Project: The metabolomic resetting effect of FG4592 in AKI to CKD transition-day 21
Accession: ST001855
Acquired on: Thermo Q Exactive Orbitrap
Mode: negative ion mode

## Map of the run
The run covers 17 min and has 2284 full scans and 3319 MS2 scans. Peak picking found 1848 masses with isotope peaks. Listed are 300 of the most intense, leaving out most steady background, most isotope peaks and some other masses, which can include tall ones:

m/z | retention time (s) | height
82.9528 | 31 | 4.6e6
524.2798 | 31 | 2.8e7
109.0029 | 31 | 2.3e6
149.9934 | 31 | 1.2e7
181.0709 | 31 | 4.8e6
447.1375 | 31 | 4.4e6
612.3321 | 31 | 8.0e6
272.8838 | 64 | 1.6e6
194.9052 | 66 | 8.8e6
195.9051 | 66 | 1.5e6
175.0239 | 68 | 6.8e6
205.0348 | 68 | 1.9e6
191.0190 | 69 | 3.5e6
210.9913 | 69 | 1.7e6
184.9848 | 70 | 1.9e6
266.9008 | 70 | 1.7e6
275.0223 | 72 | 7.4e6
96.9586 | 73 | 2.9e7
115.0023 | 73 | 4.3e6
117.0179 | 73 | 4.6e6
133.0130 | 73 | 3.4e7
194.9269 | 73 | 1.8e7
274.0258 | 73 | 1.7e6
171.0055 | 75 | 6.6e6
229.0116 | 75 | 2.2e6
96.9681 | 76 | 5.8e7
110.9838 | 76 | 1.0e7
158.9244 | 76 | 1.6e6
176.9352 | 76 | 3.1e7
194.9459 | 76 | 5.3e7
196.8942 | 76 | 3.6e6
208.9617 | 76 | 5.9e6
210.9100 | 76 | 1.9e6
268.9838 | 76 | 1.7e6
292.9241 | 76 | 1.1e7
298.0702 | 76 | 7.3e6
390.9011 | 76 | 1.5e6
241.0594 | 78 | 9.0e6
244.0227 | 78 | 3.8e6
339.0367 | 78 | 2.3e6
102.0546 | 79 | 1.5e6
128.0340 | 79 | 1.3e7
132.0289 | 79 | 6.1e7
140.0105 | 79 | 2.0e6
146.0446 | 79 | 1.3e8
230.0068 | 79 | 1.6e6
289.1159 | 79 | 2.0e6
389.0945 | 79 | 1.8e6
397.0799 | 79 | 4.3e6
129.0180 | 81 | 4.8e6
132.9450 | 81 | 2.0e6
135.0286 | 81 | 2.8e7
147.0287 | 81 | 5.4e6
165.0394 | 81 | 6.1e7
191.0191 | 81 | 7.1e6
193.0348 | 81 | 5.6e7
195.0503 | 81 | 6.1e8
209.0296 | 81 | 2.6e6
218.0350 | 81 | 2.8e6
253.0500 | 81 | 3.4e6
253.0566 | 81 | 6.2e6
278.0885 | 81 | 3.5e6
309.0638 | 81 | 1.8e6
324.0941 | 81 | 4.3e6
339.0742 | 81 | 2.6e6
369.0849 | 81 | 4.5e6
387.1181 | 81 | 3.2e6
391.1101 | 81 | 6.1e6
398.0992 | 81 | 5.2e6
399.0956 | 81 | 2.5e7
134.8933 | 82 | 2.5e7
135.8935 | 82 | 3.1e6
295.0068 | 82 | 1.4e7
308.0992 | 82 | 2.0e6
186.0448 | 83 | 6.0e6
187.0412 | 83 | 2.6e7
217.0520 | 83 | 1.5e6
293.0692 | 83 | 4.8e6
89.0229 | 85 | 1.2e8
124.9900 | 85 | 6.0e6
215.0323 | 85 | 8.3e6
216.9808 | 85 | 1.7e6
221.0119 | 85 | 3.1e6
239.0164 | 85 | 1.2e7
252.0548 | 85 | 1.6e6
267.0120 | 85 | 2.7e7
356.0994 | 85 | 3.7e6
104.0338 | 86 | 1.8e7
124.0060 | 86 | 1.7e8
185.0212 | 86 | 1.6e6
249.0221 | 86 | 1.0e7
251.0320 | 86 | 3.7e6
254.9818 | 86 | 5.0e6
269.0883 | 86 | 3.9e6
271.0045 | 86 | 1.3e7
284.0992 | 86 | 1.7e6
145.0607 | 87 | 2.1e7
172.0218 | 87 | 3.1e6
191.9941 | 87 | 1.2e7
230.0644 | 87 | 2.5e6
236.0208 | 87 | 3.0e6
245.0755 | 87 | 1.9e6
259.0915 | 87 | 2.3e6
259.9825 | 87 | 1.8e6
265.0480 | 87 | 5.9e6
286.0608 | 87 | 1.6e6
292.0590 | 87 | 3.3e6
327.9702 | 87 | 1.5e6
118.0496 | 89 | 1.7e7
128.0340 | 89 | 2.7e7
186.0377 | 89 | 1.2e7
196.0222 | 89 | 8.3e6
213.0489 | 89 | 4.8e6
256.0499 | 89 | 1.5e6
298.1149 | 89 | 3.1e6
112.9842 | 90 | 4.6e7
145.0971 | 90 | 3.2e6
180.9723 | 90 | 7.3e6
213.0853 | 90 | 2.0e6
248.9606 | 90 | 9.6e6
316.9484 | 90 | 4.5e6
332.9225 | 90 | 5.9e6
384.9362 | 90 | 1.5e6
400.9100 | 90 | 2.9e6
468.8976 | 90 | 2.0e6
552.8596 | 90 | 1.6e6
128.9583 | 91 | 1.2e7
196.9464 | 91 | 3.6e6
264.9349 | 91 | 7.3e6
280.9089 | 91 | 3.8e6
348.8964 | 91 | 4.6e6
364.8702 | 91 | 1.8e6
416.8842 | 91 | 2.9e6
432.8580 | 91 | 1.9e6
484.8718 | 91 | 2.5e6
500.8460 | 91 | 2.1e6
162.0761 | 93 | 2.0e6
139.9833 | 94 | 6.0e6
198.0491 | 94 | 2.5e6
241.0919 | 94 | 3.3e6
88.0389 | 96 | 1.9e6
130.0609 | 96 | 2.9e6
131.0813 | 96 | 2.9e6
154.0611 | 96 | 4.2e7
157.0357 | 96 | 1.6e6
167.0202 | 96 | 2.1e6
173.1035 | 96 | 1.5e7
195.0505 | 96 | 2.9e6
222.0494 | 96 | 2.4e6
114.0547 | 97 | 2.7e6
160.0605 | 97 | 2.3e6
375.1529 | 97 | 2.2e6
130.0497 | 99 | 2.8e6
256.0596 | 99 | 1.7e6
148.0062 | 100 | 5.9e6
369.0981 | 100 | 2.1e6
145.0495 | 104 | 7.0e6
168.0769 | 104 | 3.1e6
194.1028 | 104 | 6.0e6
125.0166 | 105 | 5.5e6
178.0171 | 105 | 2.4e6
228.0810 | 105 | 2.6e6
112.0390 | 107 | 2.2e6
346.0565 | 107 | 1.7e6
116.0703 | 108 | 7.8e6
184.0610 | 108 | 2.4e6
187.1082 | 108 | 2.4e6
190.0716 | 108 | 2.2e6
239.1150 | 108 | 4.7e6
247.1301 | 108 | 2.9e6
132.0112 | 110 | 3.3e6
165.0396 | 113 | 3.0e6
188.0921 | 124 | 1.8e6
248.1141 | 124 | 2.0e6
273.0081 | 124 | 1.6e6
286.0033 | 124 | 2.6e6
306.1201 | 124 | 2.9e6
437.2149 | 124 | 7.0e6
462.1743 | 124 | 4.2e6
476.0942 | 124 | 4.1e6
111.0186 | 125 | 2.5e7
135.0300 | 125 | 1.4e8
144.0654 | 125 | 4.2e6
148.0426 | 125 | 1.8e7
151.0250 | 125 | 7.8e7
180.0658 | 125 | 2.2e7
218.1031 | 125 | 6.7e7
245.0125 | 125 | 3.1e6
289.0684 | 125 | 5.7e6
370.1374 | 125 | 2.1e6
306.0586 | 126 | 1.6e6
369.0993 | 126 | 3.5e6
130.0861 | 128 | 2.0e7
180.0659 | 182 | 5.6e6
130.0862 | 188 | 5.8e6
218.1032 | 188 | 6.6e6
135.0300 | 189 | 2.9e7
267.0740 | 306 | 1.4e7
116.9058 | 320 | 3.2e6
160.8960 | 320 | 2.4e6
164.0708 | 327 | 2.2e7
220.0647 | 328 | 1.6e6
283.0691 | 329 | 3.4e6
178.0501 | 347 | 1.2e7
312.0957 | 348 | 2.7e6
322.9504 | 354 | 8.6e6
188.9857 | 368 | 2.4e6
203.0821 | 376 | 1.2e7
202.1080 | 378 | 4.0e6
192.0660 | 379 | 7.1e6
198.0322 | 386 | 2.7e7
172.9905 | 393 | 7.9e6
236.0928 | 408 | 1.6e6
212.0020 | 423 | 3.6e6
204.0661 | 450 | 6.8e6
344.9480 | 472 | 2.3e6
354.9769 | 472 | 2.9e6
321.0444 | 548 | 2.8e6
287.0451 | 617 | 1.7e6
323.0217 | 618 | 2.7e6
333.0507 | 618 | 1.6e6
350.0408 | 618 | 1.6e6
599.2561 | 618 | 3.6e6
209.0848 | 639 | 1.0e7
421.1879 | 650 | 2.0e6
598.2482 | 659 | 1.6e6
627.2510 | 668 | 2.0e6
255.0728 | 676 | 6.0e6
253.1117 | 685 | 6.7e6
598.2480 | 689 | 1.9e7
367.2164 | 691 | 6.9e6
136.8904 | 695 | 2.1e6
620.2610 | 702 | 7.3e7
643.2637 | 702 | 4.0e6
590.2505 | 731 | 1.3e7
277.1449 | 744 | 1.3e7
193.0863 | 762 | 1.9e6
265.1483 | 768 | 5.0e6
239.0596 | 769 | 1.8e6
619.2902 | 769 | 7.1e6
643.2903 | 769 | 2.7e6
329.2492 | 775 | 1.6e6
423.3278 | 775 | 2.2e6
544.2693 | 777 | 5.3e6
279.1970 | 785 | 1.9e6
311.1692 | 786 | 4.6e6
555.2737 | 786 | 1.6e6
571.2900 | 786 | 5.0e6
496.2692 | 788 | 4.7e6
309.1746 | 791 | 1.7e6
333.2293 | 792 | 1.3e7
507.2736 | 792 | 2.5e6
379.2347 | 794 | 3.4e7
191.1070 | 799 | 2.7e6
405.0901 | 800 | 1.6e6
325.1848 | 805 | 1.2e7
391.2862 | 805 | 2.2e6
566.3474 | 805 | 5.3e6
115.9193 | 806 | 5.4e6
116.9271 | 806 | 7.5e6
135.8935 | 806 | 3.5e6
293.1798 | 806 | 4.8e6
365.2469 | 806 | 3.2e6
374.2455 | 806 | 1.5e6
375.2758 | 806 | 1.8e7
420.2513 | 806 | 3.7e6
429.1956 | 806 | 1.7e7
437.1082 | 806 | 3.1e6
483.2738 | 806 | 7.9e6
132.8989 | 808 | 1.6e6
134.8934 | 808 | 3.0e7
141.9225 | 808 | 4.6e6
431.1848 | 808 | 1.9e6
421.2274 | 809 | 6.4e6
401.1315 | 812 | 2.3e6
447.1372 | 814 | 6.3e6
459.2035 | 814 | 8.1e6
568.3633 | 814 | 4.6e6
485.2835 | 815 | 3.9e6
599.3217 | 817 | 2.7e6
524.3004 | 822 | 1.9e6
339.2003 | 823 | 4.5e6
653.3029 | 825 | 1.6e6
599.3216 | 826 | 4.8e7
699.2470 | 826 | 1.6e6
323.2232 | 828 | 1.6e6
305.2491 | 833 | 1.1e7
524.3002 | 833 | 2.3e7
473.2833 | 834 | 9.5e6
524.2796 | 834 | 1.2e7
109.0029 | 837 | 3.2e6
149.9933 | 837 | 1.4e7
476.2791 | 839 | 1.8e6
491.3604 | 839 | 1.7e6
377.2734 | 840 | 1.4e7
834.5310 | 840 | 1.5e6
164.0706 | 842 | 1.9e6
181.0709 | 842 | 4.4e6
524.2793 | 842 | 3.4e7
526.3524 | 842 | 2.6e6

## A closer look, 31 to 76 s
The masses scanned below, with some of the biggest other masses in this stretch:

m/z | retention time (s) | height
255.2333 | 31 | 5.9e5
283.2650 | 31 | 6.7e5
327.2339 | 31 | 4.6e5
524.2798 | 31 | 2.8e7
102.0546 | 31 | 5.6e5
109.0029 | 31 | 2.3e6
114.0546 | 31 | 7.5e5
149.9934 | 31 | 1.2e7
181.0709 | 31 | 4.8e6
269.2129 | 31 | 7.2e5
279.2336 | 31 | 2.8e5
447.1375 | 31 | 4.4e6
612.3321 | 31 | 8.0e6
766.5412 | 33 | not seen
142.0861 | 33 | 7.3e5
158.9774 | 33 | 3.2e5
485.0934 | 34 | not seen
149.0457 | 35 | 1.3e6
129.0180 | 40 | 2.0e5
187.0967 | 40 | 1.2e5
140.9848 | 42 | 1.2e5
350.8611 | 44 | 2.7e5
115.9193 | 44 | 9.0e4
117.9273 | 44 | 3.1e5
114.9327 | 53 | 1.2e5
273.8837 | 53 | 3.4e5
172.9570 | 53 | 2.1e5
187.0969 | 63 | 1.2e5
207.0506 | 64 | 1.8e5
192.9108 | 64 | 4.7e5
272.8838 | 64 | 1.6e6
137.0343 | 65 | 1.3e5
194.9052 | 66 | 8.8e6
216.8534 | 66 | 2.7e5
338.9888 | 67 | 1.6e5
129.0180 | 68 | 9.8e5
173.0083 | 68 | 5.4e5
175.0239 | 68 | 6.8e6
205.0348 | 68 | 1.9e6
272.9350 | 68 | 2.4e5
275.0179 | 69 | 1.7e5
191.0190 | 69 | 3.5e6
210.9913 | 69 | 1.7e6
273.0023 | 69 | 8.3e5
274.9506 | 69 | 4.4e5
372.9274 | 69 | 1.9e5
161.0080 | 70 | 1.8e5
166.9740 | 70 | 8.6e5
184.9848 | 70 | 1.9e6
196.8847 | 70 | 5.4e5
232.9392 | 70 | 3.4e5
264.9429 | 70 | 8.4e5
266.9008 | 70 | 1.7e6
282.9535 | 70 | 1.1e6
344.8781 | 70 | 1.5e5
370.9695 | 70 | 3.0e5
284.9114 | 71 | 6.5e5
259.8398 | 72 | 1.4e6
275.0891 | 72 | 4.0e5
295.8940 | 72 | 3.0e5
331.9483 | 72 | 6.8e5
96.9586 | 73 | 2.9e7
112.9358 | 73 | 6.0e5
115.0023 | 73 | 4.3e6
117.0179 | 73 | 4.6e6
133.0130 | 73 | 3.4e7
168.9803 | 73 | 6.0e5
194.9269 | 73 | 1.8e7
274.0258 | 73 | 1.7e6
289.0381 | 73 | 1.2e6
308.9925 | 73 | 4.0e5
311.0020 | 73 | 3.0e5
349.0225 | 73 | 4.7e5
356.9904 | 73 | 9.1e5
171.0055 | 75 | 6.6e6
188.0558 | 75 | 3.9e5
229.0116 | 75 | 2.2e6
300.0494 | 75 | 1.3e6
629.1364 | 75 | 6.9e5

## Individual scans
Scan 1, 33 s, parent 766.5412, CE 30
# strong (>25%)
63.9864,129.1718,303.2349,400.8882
Best ion formula, uncertain: C43H77NO8P-. Much of the strong signal is not assigned to this ion.

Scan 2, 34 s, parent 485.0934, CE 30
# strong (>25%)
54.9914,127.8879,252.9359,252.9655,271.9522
Likely inorganic or metal-containing ion.

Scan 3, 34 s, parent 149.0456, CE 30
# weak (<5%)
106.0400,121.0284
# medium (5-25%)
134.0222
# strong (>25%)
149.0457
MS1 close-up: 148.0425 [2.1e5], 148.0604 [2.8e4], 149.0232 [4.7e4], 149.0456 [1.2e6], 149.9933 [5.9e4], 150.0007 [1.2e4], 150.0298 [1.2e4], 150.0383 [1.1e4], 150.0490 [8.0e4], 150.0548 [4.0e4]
Composition C5H9O5-; not identified further. Another ion of the same compound would help confirm this.

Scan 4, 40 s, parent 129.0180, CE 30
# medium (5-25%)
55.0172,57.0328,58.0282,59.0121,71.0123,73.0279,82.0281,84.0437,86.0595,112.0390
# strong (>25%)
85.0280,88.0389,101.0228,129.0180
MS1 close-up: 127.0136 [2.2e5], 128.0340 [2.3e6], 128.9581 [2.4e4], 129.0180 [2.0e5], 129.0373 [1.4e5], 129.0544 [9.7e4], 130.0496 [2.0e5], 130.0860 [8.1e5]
Ion C5H5O4-, likely [M-H]- of C5H6O4; structure open.
Peaks: 55.0172 = C3H3O-; 57.0328 = C3H5O-; 59.0121 = C2H3O2-; 71.0123 = C3H3O2-; 73.0279 = C3H5O2-; 85.0280 = C4H5O2-; 101.0228 = C4H5O3-; 129.0180 = C5H5O4- (precursor)
Possible structures for C5H6O4 [M-H]- (probability): 9% 4,5-Dioxopentanoic acid, O=CC(=O)CCC(=O)O; 6% CC1=C(O)C(=O)OC1O (in silico); 85% other

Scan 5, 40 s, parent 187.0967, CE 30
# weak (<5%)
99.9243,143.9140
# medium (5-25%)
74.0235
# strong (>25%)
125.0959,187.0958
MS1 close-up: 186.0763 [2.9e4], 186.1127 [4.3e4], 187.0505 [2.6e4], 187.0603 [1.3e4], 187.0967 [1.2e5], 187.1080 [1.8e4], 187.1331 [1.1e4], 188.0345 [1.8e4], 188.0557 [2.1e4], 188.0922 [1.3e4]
Ion C9H15O4-, likely [M-H]- of C9H16O4; structure open. Class: Fatty Acyls.
Peaks: 125.0959 = C8H13O-; 187.0958 = C9H15O4- (precursor)
Possible structures for C9H16O4 [M-H]- (probability): 20% Azelaic acid, O=C(O)CCCCCCCC(=O)O; 15% 3,4-dimethylheptanedioic acid, CC(CCC(=O)O)C(C)CC(=O)O; 4% 4-methyloctanedioic acid, CC(CCCC(=O)O)CCC(=O)O; 61% other

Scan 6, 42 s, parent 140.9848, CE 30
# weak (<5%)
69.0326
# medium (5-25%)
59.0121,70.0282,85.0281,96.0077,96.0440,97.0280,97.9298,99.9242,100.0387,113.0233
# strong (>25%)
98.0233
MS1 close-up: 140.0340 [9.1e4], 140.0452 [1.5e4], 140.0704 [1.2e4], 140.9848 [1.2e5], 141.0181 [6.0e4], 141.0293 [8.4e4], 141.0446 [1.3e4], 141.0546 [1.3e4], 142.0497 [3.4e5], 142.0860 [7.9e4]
Low-mass fragments fit 59.0121 C2H3O2-. The spectrum may be mixed.

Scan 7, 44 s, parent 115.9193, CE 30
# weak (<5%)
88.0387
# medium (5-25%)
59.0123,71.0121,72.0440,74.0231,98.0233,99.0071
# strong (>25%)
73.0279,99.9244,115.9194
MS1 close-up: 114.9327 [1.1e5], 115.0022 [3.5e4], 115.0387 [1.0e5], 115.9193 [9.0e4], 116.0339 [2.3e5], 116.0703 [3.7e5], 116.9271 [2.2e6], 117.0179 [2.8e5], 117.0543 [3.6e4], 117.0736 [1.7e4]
No confident match or formula. The spectrum may be mixed.

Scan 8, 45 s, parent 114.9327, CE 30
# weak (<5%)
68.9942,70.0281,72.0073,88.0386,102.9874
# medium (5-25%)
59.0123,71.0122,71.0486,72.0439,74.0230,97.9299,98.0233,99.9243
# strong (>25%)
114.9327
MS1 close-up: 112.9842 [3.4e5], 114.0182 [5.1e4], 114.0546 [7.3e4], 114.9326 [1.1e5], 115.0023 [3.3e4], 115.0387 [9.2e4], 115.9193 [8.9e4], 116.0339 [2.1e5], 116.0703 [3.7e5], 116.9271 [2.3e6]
Unknown. The spectrum may be mixed.

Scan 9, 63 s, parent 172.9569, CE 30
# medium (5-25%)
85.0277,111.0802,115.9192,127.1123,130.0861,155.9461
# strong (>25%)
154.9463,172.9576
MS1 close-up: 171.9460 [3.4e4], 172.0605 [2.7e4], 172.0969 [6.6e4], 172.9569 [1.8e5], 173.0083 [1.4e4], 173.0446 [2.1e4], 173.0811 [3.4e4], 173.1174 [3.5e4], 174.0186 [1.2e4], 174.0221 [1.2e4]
Tentative formulas, best first: C7H3Cl2O- 0.11. Precursor loses H2O to 154.9463.

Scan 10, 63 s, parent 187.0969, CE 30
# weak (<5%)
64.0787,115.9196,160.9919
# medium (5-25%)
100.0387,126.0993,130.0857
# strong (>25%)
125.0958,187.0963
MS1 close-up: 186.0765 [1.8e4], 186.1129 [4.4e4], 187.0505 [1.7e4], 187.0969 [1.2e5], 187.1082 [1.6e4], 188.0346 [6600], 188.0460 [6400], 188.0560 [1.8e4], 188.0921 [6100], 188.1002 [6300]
Ion C9H15O4-, likely [M-H]- of C9H16O4; structure open.
Peaks: 125.0958 = C8H13O-; 187.0963 = C9H15O4- (precursor)
Possible structures for C9H16O4 [M-H]- (probability): 46% Azelaic acid, O=C(O)CCCCCCCC(=O)O; 54% other

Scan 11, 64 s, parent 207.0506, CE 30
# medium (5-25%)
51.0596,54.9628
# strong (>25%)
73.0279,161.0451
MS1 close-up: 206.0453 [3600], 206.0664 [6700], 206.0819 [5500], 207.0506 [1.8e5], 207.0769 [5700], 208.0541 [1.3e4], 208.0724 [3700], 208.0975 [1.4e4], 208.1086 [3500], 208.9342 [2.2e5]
Composition C7H11O7-; not identified further. A better scan would help confirm this.
Peaks: 73.0279 = C3H5O2-; 161.0451 = C6H9O5-

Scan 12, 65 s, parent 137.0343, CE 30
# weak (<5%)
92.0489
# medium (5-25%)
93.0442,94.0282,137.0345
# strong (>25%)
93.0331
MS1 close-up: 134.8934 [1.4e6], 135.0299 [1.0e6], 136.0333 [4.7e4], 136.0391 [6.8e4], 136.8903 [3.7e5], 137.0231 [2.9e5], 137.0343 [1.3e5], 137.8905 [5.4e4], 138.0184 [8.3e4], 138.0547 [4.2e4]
Best ion formula, uncertain: C6H5N2O2-. The spectrum may be mixed.

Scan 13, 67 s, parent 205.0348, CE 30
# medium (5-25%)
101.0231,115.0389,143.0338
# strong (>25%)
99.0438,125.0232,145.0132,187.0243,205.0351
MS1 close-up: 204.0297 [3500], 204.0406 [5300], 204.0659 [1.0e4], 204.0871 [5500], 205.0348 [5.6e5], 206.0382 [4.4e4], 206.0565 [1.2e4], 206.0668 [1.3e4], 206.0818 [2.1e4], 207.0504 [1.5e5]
Composition C7H9O7-; not identified further. Class: Carboxylic acids and derivatives.
Peaks: 99.0438 = C5H7O2-; 101.0231 = C4H5O3-; 115.0389 = C5H7O3-; 125.0232 = C6H5O3-; 143.0338 = C6H7O4-; 145.0132 = C5H5O5-; 187.0243 = C7H7O6-; 205.0351 = C7H9O7- (precursor)

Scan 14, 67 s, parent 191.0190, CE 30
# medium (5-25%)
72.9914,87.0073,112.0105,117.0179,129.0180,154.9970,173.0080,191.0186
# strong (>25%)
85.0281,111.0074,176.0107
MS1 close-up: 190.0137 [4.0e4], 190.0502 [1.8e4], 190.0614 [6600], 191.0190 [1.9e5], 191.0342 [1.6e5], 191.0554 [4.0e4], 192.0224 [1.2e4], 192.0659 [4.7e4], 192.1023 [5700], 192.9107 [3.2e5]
Composition C6H7O7-; not identified further. Class: Carboxylic acids and derivatives.
Peaks: 72.9914 = C2HO3-; 85.0281 = C4H5O2-; 87.0073 = C3H3O3-; 111.0074 = C5H3O3-; 117.0179 = C4H5O4-; 129.0180 = C5H5O4-; 173.0080 = C6H5O6-; 191.0186 = C6H7O7- (precursor)

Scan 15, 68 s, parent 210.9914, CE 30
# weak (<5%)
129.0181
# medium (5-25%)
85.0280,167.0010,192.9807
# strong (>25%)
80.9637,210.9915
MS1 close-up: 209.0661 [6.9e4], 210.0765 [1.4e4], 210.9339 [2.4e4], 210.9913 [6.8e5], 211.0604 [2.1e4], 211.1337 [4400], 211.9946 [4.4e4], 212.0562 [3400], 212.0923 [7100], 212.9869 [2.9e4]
Ion C5H7O7S-, likely [M-H]- of C5H8O7S; structure open.
Peaks: 80.9637 = HO3S-; 85.0280 = C4H5O2-; 129.0181 = C5H5O4-; 167.0010 = C4H7O5S-; 192.9807 = C5H5O6S-; 210.9915 = C5H7O7S- (precursor)
Possible structures for C5H8O7S [M-H]- (probability): 7% 2-(sulfomethyl)butanedioic acid, O=C(O)CC(CS(=O)(=O)O)C(=O)O; 6% 3-sulfopentanedioic acid, O=C(O)CC(CC(=O)O)S(=O)(=O)O; 87% other

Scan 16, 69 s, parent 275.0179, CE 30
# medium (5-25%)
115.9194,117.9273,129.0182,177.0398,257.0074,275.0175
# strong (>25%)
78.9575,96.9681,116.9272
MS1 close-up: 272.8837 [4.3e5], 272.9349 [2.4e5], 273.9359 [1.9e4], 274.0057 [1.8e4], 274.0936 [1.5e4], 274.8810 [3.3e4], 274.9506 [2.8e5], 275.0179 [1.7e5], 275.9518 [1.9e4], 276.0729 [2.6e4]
Ion C6H12O10P-, likely [M-H]- of C6H13O10P; structure open. Class: Organooxygen compounds. The spectrum may be mixed.
Peaks: 78.9575 = O3P-; 96.9681 = H2O4P-; 129.0182 = C5H5O4-; 177.0398 = C6H9O6-; 275.0175 = C6H12O10P- (precursor)

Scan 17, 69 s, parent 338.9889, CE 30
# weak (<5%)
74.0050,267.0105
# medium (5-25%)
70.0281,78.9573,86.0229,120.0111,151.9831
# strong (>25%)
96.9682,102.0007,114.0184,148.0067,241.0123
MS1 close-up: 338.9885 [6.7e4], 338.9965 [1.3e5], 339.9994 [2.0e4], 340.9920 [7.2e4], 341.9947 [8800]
Ion C6H13O12P2-, likely [M-H]- of C6H14O12P2; structure open. Class: Organooxygen compounds. The spectrum may be mixed.
Peaks: 78.9573 = O3P-; 96.9682 = H2O4P-; 241.0123 = C6H10O8P-
Possible structures for C6H14O12P2 [M-H]- (probability): 23% 1,6-di-O-phosphono-fructose, O=C(COP(=O)(O)O)C(O)C(O)C(O)COP(=O)(O)O; 16% Fructose 2,6-bisphosphate, O=P(O)(O)OCC1OC(CO)(OP(=O)(O)O)C(O)C1O; 14% Fosfructose, O=P(O)(O)OCC1OC(O)(COP(=O)(O)O)C(O)C1O; 11% O=P(O)(O)OCC1OC(O)(CO)C(OP(=O)(O)O)C1O; 5% O=CC(O)(COP(=O)(O)O)C(O)C(O)COP(=O)(O)O; 31% other

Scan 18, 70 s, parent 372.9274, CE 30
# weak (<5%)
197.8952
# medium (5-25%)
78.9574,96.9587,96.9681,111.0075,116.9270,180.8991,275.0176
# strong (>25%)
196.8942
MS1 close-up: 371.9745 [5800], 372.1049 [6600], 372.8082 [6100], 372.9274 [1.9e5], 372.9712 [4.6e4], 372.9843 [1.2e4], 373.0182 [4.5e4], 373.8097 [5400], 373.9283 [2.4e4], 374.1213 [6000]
Likely inorganic or metal-containing ion.

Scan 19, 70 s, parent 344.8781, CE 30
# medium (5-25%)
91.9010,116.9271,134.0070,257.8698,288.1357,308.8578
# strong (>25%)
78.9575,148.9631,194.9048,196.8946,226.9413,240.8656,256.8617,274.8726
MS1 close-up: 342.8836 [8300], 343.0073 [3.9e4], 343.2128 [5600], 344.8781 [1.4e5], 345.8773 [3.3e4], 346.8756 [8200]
Likely inorganic or metal-containing ion.

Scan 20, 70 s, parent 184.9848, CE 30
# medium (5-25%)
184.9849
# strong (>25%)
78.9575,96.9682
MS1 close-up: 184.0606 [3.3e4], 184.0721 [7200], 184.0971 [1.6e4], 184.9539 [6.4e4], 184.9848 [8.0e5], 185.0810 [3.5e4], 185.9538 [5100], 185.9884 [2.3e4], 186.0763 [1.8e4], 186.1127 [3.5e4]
[M-H]- of C3H7O7P; best candidate, uncertain: 3-phosphoglyceric acid, O=C(O)C(O)COP(=O)(O)O.
Peaks: 78.9575 = O3P-; 96.9682 = H2O4P-; 184.9849 = C3H6O7P- (precursor)
Possible structures for C3H7O7P [M-H]- (probability): 59% 3-phosphoglyceric acid, O=C(O)C(O)COP(=O)(O)O; 22% 2-phosphoglyceric acid, O=C(O)C(CO)OP(=O)(O)O; 3% phosphono 2,3-dihydroxypropanoate, O=C(OP(=O)(O)O)C(O)CO; 16% other

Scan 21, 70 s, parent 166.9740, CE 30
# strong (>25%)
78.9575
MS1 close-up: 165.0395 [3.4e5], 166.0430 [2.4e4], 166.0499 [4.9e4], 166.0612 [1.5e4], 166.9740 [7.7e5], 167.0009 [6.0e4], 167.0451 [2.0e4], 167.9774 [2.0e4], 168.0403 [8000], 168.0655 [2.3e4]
Elutes with scan 20, and the two masses fit one molecule, C3H7O7P, as [M-H]- there and [M-H-H2O]- here. [M-H-H2O]- of C3H7O7P; best candidate, uncertain: 3-phosphoglyceric acid, O=C(O)C(O)COP(=O)(O)O. Another ion of the same compound would help confirm this.
Peaks: 78.9575 = O3P-

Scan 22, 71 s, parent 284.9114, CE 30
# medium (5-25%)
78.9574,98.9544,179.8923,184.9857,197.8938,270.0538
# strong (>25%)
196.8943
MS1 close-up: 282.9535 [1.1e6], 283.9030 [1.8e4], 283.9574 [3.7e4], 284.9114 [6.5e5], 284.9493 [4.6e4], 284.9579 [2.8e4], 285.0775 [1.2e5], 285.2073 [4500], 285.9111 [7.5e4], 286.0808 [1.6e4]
Likely inorganic or metal-containing ion. A better scan would help confirm this.

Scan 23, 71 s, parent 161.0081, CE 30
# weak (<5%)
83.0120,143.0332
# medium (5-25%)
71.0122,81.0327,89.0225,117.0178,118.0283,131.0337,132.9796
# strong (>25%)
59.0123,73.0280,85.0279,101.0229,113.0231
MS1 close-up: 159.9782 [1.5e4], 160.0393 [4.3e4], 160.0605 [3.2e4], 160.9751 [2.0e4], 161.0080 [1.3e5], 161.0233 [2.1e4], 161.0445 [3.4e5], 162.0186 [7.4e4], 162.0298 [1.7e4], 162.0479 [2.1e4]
Composition C5H5O6-; not identified further. Another ion of the same compound would help confirm this.
Peaks: 59.0123 = C2H3O2-; 71.0122 = C3H3O2-; 73.0280 = C3H5O2-; 83.0120 = C4H3O2-; 89.0225 = C3H5O3-; 117.0178 = C4H5O4-

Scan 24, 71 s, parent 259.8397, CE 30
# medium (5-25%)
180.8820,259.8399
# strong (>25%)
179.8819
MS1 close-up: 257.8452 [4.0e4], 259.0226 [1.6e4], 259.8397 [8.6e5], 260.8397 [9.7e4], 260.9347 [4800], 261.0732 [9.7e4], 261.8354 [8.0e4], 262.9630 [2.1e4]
Likely inorganic or metal-containing ion.

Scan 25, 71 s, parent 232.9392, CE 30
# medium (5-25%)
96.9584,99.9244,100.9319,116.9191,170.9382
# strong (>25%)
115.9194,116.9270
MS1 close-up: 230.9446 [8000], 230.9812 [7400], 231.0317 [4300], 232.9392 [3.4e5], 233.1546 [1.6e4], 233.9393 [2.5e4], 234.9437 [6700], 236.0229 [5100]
Likely inorganic or metal-containing ion.

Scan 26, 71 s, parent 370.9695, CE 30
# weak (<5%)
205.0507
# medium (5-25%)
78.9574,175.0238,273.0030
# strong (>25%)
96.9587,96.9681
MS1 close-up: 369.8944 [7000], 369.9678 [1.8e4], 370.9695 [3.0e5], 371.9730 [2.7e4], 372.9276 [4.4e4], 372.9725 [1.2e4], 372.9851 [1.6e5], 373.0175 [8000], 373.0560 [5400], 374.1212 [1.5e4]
Likely inorganic or metal-containing ion.

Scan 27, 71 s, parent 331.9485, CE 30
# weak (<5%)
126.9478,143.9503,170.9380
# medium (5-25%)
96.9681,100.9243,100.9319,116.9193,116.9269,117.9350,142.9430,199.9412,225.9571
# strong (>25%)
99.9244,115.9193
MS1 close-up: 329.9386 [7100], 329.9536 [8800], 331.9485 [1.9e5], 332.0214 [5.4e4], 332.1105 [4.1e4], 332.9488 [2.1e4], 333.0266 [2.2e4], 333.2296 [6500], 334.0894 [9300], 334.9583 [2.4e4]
Likely inorganic or metal-containing ion.

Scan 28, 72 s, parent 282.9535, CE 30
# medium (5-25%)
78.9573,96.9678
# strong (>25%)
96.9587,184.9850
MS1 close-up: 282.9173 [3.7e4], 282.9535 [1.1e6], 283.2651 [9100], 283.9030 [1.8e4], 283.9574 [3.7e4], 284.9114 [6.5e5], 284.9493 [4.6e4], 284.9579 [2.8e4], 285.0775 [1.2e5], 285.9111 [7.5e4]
Likely inorganic or metal-containing ion.

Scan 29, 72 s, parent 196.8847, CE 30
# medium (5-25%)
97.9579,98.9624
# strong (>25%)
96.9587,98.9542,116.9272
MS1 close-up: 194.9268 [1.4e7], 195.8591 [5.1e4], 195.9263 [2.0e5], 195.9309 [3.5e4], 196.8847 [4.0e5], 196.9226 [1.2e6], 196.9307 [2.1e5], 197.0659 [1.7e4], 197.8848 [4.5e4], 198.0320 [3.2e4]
Likely inorganic or metal-containing ion. The spectrum may be mixed.

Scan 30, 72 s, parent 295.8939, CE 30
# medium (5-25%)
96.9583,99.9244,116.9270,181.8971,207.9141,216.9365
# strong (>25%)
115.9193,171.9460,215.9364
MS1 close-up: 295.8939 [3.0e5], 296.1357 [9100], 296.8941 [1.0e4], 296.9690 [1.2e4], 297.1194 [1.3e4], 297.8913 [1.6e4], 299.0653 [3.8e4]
Likely inorganic or metal-containing ion.

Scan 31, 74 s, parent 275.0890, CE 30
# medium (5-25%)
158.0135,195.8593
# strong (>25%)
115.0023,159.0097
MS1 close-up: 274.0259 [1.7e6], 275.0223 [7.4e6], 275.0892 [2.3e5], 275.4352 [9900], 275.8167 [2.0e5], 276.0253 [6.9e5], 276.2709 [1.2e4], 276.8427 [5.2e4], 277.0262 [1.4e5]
Ion C10H15N2O7-, likely [M-H]- of C10H16N2O7; structure open. The spectrum may be mixed.

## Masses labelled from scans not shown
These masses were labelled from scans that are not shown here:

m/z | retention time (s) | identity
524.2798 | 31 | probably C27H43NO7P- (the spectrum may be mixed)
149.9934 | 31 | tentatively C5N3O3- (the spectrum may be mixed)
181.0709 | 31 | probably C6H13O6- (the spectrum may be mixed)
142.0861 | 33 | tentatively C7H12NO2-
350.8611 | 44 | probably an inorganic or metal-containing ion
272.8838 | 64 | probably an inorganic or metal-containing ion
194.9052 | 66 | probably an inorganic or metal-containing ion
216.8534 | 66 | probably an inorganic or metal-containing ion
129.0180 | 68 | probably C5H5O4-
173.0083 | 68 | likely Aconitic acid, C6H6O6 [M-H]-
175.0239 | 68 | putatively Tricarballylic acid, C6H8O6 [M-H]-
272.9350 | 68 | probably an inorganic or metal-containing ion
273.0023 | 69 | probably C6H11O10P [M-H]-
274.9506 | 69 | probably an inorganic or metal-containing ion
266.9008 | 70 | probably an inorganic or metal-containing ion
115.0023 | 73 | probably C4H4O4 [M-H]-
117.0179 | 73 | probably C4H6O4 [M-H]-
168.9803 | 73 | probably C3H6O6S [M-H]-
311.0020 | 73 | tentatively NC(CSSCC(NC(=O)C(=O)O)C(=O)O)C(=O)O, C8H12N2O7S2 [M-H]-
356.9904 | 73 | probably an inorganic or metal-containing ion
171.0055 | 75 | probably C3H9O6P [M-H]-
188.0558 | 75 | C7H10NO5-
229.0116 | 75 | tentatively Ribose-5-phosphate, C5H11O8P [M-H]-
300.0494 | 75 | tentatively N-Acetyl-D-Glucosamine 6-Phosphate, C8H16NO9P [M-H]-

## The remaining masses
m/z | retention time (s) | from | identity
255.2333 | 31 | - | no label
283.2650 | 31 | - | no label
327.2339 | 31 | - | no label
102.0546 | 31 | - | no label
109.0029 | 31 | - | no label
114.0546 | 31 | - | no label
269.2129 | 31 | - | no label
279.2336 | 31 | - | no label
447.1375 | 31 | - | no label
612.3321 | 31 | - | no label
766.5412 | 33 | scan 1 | tentatively C43H77NO8P- (the spectrum may be mixed) (not in the survey scan, so doubtful)
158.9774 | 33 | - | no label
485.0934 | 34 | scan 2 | probably an inorganic or metal-containing ion (not in the survey scan, so doubtful)
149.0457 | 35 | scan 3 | probably C5H9O5-
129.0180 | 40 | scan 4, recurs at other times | probably C5H6O4 [M-H]- (perhaps background, or a peak's tail)
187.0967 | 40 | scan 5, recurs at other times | probably C9H16O4 [M-H]- (perhaps background, or a peak's tail)
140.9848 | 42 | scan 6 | no label
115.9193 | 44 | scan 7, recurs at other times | no label (perhaps background, or a peak's tail)
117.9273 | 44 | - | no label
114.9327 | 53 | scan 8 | no label
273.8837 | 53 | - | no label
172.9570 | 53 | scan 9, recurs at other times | no label (perhaps background, or a peak's tail)
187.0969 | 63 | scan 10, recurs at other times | probably C9H16O4 [M-H]- (perhaps background, or a peak's tail)
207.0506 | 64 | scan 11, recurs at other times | probably C7H11O7- (perhaps background, or a peak's tail)
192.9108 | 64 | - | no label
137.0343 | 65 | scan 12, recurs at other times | tentatively C6H5N2O2- (the spectrum may be mixed) (perhaps background, or a peak's tail)
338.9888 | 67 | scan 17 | probably C6H14O12P2 [M-H]- (the spectrum may be mixed)
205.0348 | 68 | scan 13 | C7H9O7-
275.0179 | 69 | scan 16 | probably C6H13O10P [M-H]- (the spectrum may be mixed)
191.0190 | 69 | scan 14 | C6H7O7-
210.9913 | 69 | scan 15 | probably C5H8O7S [M-H]-
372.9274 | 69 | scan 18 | probably an inorganic or metal-containing ion
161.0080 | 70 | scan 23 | probably C5H5O6-
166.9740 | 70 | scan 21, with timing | probably [M-H-H2O]- of the molecule that gives 184.9848 (tentatively 3-phosphoglyceric acid)
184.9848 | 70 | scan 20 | tentatively 3-phosphoglyceric acid, C3H7O7P [M-H]-
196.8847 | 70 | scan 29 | probably an inorganic or metal-containing ion
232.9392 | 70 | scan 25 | probably an inorganic or metal-containing ion
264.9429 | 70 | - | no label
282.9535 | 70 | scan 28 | probably an inorganic or metal-containing ion
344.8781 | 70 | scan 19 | probably an inorganic or metal-containing ion
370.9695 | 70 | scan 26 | probably an inorganic or metal-containing ion
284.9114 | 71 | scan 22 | probably an inorganic or metal-containing ion
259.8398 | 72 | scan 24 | probably an inorganic or metal-containing ion
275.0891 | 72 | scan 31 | probably C10H16N2O7 [M-H]- (the spectrum may be mixed)
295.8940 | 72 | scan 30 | probably an inorganic or metal-containing ion
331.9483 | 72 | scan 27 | probably an inorganic or metal-containing ion
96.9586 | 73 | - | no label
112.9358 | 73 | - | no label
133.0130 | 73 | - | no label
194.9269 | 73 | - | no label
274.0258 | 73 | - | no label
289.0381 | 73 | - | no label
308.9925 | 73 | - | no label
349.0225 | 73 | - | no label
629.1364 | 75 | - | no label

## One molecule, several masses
- At 70 s, 2 masses probably come from one molecule, tentatively 3-phosphoglyceric acid (C3H7O7P): 184.9848 [M-H]- and 166.9740 [M-H-H2O]-.